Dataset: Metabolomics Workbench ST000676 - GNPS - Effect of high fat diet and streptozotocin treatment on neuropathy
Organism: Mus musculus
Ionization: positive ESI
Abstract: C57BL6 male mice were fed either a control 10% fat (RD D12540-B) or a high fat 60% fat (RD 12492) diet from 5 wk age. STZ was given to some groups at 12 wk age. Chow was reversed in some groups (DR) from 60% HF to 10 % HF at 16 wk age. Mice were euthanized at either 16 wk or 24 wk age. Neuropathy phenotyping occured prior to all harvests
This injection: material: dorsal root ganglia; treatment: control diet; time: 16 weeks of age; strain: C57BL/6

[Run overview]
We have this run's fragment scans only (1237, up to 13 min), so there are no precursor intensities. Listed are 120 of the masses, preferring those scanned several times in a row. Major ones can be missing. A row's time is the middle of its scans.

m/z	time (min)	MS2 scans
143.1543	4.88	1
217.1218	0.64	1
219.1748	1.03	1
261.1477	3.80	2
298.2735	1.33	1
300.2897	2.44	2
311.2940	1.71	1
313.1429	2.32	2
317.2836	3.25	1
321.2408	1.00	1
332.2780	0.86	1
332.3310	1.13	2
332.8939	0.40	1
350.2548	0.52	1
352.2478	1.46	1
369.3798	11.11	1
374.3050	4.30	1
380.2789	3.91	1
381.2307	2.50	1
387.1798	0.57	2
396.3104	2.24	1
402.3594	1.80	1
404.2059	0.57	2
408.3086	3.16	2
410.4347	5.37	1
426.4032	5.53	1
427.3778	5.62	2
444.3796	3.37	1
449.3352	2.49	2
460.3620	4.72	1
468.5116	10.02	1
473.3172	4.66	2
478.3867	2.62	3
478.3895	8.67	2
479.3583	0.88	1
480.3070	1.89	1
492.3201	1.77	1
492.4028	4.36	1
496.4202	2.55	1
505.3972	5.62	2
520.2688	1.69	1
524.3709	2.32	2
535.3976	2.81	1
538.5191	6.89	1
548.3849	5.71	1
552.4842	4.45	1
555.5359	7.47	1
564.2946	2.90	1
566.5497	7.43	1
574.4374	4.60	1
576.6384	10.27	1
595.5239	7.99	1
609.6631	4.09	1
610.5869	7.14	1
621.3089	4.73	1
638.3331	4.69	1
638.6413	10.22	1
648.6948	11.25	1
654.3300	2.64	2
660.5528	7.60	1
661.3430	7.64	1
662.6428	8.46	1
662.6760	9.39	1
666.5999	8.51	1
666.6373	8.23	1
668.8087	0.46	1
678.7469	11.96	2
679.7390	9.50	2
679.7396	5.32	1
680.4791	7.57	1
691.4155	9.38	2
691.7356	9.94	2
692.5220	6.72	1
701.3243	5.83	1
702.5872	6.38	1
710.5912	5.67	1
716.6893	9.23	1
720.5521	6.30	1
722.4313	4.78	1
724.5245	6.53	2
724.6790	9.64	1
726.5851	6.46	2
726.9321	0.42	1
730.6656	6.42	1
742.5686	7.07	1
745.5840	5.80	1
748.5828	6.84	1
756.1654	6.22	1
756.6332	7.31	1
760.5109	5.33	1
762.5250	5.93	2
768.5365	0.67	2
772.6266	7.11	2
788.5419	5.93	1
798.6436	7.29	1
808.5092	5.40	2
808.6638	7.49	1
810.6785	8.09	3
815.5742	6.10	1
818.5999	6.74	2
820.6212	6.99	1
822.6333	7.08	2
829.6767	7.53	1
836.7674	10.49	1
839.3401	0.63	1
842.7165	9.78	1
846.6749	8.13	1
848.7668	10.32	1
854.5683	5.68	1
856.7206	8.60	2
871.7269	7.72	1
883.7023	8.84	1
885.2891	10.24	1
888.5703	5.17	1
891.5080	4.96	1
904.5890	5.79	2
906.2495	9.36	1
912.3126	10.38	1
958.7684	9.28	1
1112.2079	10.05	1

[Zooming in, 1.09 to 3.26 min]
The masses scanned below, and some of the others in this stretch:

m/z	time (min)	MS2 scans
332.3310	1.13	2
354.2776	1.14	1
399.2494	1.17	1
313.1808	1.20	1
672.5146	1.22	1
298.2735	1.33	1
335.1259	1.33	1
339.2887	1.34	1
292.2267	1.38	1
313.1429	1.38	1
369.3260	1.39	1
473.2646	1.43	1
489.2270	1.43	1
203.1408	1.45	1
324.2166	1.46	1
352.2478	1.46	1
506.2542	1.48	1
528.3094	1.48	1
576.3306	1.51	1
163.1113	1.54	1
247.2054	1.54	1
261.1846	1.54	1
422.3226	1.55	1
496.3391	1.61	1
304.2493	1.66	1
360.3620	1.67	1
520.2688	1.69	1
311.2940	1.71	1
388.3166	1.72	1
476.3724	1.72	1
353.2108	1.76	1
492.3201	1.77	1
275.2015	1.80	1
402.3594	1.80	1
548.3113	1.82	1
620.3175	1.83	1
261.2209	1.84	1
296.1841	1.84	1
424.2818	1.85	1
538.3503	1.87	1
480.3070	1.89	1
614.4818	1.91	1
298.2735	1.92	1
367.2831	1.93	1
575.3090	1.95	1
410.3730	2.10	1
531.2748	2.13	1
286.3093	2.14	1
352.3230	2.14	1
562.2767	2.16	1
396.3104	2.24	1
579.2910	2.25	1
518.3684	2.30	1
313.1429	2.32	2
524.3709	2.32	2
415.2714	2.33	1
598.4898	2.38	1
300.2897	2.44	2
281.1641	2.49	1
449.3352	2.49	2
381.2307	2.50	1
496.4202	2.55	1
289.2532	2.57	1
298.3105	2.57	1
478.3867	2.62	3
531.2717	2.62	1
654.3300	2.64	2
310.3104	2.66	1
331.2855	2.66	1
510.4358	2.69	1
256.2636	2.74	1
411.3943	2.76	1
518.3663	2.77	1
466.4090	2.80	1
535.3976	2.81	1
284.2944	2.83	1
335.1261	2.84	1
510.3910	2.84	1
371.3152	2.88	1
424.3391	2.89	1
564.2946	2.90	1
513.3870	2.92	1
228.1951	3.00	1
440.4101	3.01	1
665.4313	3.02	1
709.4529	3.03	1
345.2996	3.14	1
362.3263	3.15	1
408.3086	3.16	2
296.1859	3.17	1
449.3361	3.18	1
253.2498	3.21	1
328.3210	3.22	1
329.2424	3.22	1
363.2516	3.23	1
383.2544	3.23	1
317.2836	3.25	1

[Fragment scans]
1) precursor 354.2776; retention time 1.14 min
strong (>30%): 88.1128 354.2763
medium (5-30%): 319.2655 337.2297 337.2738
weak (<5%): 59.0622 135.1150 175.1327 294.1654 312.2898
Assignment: Small ions: 88.1128 C5H14N+. Ranked ion formulas (unconfirmed): C24H36NO+ 0.41.

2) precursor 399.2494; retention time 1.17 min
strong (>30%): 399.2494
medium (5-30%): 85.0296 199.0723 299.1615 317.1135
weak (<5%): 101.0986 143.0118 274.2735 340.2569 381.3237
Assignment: [M+H]+ of C18H39O7P; a weak lead is Tri(butoxyethyl)phosphate, CCCCOCCOP(=O)(OCCOCCCC)OCCOCCCC or something close to it. This scan alone may not settle the call. Confidence 0.53.
Fragment ions: 199.0723: C6H16O5P+; 299.1615: C12H28O6P+; 399.2494: C18H40O7P+ precursor
Candidates for C18H39O7P [M+H]+, with the chance of each: Tri(butoxyethyl)phosphate, CCCCOCCOP(=O)(OCCOCCCC)OCCOCCCC (0.12); something else (0.88)

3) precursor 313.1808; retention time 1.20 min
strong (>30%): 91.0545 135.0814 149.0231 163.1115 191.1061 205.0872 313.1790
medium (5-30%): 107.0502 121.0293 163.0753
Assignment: C20H25O3+; most likely C20H24O3 as [M+H]+. No structure assigned. Confidence 0.85.
Fragment ions: 91.0545: C7H7+; 107.0502: C7H7O+; 121.0293: C7H5O2+; 135.0814: C9H11O+; 149.0231: C8H5O3+; 163.0753: C10H11O2+; 163.1115: C11H15O+; 191.1061: C12H15O2+; 205.0872: C12H13O3+; 313.1790: C20H25O3+ precursor

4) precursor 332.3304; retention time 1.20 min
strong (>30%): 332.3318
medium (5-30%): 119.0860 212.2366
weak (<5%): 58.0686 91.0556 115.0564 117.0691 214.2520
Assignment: [M]+ of C23H42N; probably dodecyl-[(4-ethylphenyl)methyl]-dimethylazanium, CCCCCCCCCCCC[N+](C)(C)Cc1ccc(CC)cc1 or a near isomer. Confidence 0.72.
Fragment ions: 117.0691: C9H9+; 119.0860: C9H11+; 212.2366: C14H30N+; 214.2520: C14H32N+; 332.3318: C23H42N+ precursor

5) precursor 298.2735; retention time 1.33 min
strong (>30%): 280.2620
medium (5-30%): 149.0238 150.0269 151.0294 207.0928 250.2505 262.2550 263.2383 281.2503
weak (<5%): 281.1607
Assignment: C18H36NO2+; most likely C18H35NO2 as [M+H]+. No structure assigned. Confidence 0.93.
Fragment ions: 263.2383: C18H31O+; 280.2620: C18H34NO+

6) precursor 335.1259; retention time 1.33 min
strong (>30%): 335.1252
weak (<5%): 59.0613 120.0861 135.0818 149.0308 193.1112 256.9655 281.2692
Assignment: Tentative composition C19H20NaO4+. This ion alone may not settle the call.

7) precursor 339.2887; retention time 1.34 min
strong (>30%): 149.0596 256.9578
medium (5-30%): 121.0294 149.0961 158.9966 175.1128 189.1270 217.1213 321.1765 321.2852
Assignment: No confident match or formula.

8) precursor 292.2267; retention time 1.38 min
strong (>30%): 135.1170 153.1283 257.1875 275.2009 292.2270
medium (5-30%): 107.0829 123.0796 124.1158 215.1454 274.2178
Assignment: Tentative composition C18H30NO2+. This scan alone may not settle the call.

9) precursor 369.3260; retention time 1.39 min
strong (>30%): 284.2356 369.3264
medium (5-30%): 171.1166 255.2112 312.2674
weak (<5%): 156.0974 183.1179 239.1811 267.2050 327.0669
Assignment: C25H41N2+; most likely C25H40N2 as [M+H]+. No structure assigned. Confidence 0.89.
Fragment ions: 171.1166: C13H15+; 183.1179: C14H15+; 255.2112: C19H27+; 284.2356: C20H30N+; 312.2674: C22H34N+; 369.3264: C25H41N2+ precursor

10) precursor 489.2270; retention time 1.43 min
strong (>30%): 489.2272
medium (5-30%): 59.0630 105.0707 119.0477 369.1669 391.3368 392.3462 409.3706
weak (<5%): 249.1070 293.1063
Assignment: Small ions: 105.0707 C8H9+.

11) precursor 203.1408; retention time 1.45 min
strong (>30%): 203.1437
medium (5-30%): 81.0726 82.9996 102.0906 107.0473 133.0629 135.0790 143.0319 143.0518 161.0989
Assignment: Neutral losses: C5H8 to 135.0790.

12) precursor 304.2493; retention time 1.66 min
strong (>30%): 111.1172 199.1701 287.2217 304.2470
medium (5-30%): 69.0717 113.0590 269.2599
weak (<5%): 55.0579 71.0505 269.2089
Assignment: Likely 2,2,4-Trimethyl-1,3-pentadienol diisobutyrate, CC(C)C(=O)OCC(C)(C)C(OC(=O)C(C)C)C(C)C (C16H30O4, [M+NH4]+). Confidence 0.88.
Fragment ions: 111.1172: C8H15+; 113.0590: C6H9O2+; 199.1701: C12H23O2+; 287.2217: C16H31O4+; 304.2470: C16H34NO4+ precursor
Candidates for C16H30O4 [M+NH4]+, with the chance of each: 2,2,4-Trimethyl-1,3-pentadienol diisobutyrate, CC(C)C(=O)OCC(C)(C)C(OC(=O)C(C)C)C(C)C (0.88); something else (0.12)

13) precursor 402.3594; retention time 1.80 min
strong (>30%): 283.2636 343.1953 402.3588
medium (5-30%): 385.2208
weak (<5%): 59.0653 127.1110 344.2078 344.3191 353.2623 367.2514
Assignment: Tentative composition C23H48NO4+. This scan alone may not settle the call. Confidence 0.82.
Fragment ions: 127.1110: C8H15O+; 283.2636: C18H35O2+; 402.3588: C23H48NO4+ precursor

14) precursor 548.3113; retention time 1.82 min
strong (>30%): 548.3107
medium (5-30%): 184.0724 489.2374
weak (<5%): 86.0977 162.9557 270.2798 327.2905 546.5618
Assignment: Neutral losses: C3H9N to 489.2374. Ranked ion formulas (unconfirmed): C25H52KNO7P+ 0.28.

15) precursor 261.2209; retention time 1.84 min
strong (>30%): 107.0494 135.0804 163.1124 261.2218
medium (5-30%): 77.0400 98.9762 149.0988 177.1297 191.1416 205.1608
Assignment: Ranked ion formulas (unconfirmed): C18H29O+ 0.88. Assuming C18H29O+: fragment formulas: 163.1124 C11H15O+, 135.0804 C9H11O+, 107.0494 C7H7O+.

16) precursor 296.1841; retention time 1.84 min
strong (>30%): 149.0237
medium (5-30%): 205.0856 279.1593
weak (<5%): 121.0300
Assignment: [M+NH4]+ of C16H22O4; a weak lead is Dibutyl phthalate, CCCCOC(=O)c1ccccc1C(=O)OCCCC or something close to it. Confidence 0.53.
Fragment ions: 149.0237: C8H5O3+; 279.1593: C16H23O4+

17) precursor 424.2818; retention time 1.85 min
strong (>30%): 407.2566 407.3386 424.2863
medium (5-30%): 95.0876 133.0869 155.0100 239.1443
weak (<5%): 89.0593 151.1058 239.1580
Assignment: Neutral losses: NH3 to 407.2566. Small ions: 133.0869 C6H13O3+.

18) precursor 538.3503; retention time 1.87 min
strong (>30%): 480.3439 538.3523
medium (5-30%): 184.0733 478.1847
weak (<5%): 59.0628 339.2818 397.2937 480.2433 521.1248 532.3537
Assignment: Ranked ion formulas (unconfirmed): C26H53NO8P+ 0.19.

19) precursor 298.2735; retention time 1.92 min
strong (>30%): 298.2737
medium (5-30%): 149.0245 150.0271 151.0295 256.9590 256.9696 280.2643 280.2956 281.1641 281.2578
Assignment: Tentative composition C18H36NO2+.

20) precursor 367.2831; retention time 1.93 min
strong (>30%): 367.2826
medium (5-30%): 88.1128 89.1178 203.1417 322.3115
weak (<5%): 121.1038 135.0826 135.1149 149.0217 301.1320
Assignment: Small ions: 88.1128 C5H14N+.

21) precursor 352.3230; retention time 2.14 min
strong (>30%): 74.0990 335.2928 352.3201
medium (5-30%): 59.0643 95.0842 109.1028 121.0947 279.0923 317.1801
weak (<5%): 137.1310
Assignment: Tentative composition C22H42NO2+.

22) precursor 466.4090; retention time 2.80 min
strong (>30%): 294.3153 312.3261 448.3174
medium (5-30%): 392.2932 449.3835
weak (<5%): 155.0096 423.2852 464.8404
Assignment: Tentative composition C25H56NO6+.

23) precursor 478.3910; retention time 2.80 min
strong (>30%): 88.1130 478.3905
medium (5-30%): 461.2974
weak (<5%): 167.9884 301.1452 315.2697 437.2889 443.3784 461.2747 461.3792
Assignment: Ion formula C29H52NO4+; adduct and structure open. This scan alone may not settle the call. Confidence 0.91.
Fragment ions: 88.1130: C5H14N+; 478.3905: C29H52NO4+ precursor

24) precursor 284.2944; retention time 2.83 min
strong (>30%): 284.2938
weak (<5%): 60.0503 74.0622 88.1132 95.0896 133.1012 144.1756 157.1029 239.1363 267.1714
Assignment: Tentative composition C18H38NO+.

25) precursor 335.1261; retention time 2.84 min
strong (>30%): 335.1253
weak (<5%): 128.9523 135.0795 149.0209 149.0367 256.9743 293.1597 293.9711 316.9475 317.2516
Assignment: Tentative composition C19H20NaO4+. This scan alone may not settle the call.

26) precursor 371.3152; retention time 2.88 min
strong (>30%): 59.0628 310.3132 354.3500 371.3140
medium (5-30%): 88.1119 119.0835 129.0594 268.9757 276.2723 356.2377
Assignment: Tentative composition C22H43O4+. This scan alone may not settle the call.

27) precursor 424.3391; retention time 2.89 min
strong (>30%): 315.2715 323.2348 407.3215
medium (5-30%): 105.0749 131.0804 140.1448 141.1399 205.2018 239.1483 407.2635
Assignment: Ion formula C25H46NO4+; adduct and structure open. This scan alone may not settle the call.

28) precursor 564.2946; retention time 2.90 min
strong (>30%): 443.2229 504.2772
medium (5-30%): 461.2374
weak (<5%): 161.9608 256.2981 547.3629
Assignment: Neutral losses: C2H4O2 to 504.2772. Ranked ion formulas (unconfirmed): C33H42NO7+ 0.24.

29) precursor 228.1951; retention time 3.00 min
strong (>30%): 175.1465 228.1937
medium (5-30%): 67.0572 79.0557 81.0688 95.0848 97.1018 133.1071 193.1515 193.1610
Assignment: Small ions: 97.1018 C7H13+.

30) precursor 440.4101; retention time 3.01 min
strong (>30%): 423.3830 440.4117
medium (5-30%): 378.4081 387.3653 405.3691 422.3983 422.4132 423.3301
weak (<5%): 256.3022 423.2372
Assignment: Tentative composition C27H54NO3+. This scan alone may not settle the call. Confidence 0.57.
Fragment ions: 378.4081: C26H52N+; 422.3983: C27H52NO2+; 423.3830: C27H51O3+; 440.4117: C27H54NO3+ precursor

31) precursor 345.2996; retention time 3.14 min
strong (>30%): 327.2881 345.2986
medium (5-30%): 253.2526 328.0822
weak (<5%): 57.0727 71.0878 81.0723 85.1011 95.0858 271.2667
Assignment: Tentatively the lipid MG 17:0 (C20H40O4, [M+H]+). Confidence 0.62.
Fragment ions: 95.0858: C7H11+; 253.2526: C17H33O+; 327.2881: C20H39O3+; 345.2986: C20H41O4+ precursor

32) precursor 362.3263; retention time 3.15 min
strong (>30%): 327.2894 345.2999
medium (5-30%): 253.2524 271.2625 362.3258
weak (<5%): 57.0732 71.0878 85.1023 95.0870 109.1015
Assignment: Comes out with scan 31, and the two masses fit one molecule, C20H40O4, as [M+H]+ there and [M+NH4]+ here. Probably MG 17:0, C20H40O4, as [M+NH4]+. Confidence 0.83.
Fragment ions: 253.2524: C17H33O+; 271.2625: C17H35O2+; 327.2894: C20H39O3+; 345.2999: C20H41O4+; 362.3258: C20H44NO4+ precursor

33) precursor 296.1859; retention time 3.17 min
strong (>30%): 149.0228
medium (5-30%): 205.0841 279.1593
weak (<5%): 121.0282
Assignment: [M+NH4]+ of C16H22O4; a weak lead is Dibutyl phthalate, CCCCOC(=O)c1ccccc1C(=O)OCCCC or something close to it. Confidence 0.53. Class: Benzene and substituted derivatives.
Fragment ions: 149.0228: C8H5O3+; 279.1593: C16H23O4+

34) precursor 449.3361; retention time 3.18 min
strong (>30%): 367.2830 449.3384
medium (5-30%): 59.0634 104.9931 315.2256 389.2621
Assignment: Ion formula C26H45N2O4+; adduct and structure open. This ion alone may not settle the call. Confidence 0.95.
Fragment ions: 367.2830: C22H39O4+; 449.3384: C26H45N2O4+ precursor

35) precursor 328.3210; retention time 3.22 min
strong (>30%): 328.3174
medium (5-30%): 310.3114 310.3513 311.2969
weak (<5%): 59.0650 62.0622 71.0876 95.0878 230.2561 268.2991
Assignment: Neutral losses: NH3 to 311.2969, H2O to 310.3114.

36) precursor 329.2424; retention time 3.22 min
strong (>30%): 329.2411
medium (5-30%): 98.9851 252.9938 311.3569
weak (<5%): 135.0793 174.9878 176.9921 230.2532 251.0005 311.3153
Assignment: Not annotated.

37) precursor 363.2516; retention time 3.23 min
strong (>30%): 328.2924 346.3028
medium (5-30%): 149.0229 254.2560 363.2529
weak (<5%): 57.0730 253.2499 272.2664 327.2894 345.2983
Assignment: Tentative composition C22H35O4+. Some main peaks are unassigned, so the spectrum may be mixed.

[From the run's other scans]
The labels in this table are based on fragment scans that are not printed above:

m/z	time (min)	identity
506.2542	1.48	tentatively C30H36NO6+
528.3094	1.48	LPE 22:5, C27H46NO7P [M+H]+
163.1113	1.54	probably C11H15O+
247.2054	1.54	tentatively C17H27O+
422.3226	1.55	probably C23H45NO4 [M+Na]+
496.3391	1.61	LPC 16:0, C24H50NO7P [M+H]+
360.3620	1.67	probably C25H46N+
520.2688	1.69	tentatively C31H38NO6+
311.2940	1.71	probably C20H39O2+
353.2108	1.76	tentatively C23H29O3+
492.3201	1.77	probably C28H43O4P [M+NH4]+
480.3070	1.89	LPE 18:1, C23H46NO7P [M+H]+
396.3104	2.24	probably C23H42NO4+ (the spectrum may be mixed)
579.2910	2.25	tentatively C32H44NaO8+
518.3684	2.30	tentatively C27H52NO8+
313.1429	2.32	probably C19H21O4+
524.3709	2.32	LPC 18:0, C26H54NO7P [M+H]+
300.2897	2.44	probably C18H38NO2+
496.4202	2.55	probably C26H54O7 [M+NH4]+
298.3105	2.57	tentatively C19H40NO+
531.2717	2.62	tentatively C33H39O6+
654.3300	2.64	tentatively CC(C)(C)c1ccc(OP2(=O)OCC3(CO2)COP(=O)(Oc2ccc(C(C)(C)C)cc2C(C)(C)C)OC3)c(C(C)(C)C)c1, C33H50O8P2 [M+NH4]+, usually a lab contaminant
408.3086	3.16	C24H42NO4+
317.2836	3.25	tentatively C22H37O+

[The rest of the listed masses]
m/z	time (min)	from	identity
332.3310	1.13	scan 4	likely dodecyl-[(4-ethylphenyl)methyl]-dimethylazanium or an isomer, C23H42N [M]+, usually a lab contaminant
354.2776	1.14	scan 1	unknown
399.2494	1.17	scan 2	tentatively Tri(butoxyethyl)phosphate or an isomer, C18H39O7P [M+H]+, usually a lab contaminant
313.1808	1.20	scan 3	probably C20H24O3 [M+H]+
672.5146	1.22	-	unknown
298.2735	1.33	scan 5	probably C18H35NO2 [M+H]+
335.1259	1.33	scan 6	tentatively C19H20NaO4+
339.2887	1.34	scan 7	unknown
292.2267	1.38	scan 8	tentatively C18H30NO2+
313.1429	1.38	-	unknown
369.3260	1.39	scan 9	probably C25H40N2 [M+H]+
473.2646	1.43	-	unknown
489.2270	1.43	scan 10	unknown
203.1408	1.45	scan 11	unknown
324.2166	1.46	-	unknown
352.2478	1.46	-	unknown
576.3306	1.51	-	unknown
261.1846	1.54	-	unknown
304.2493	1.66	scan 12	likely 2,2,4-Trimethyl-1,3-pentadienol diisobutyrate, C16H30O4 [M+NH4]+, usually a lab contaminant
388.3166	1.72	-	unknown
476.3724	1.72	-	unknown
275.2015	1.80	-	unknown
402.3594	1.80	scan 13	tentatively C23H48NO4+
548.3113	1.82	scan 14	unknown
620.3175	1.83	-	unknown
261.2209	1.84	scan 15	unknown
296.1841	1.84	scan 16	tentatively Dibutyl phthalate or an isomer, C16H22O4 [M+NH4]+, usually a lab contaminant
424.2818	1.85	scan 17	unknown
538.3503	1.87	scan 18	unknown
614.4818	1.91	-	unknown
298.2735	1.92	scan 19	tentatively C18H36NO2+
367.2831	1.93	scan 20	unknown
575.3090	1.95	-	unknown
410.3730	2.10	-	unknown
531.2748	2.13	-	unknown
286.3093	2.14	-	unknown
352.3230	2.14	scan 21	tentatively C22H42NO2+
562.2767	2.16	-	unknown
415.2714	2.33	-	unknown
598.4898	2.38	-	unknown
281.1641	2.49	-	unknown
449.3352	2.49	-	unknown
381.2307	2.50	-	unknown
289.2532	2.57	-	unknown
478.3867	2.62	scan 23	probably C29H52NO4+
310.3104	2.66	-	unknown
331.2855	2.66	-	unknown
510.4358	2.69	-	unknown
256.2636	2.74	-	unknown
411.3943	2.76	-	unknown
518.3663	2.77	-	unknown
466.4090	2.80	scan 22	tentatively C25H56NO6+
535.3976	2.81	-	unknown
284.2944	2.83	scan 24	tentatively C18H38NO+
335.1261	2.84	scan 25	tentatively C19H20NaO4+
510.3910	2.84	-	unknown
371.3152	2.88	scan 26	tentatively C22H43O4+
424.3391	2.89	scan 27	probably C25H46NO4+
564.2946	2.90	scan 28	unknown
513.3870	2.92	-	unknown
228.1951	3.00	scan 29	unknown
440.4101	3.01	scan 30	tentatively C27H54NO3+
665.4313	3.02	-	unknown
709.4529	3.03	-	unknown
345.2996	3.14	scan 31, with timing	probably [M+H]+ of the molecule that gives 362.3263 (likely MG 17:0)
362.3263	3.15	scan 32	likely MG 17:0, C20H40O4 [M+NH4]+
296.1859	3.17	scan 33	tentatively Dibutyl phthalate or an isomer, C16H22O4 [M+NH4]+, usually a lab contaminant
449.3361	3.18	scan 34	probably C26H45N2O4+
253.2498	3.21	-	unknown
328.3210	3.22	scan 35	unknown
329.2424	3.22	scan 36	unknown
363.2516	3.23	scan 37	tentatively C22H35O4+ (the spectrum may be mixed)
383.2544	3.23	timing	probably [M+K]+ of the molecule that gives 362.3263 (likely MG 17:0)

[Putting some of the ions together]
- At 3.15 min, 3 masses probably come from one molecule, likely MG 17:0 (C20H40O4): 362.3263 [M+NH4]+, 345.2996 [M+H]+ and 383.2544 [M+K]+.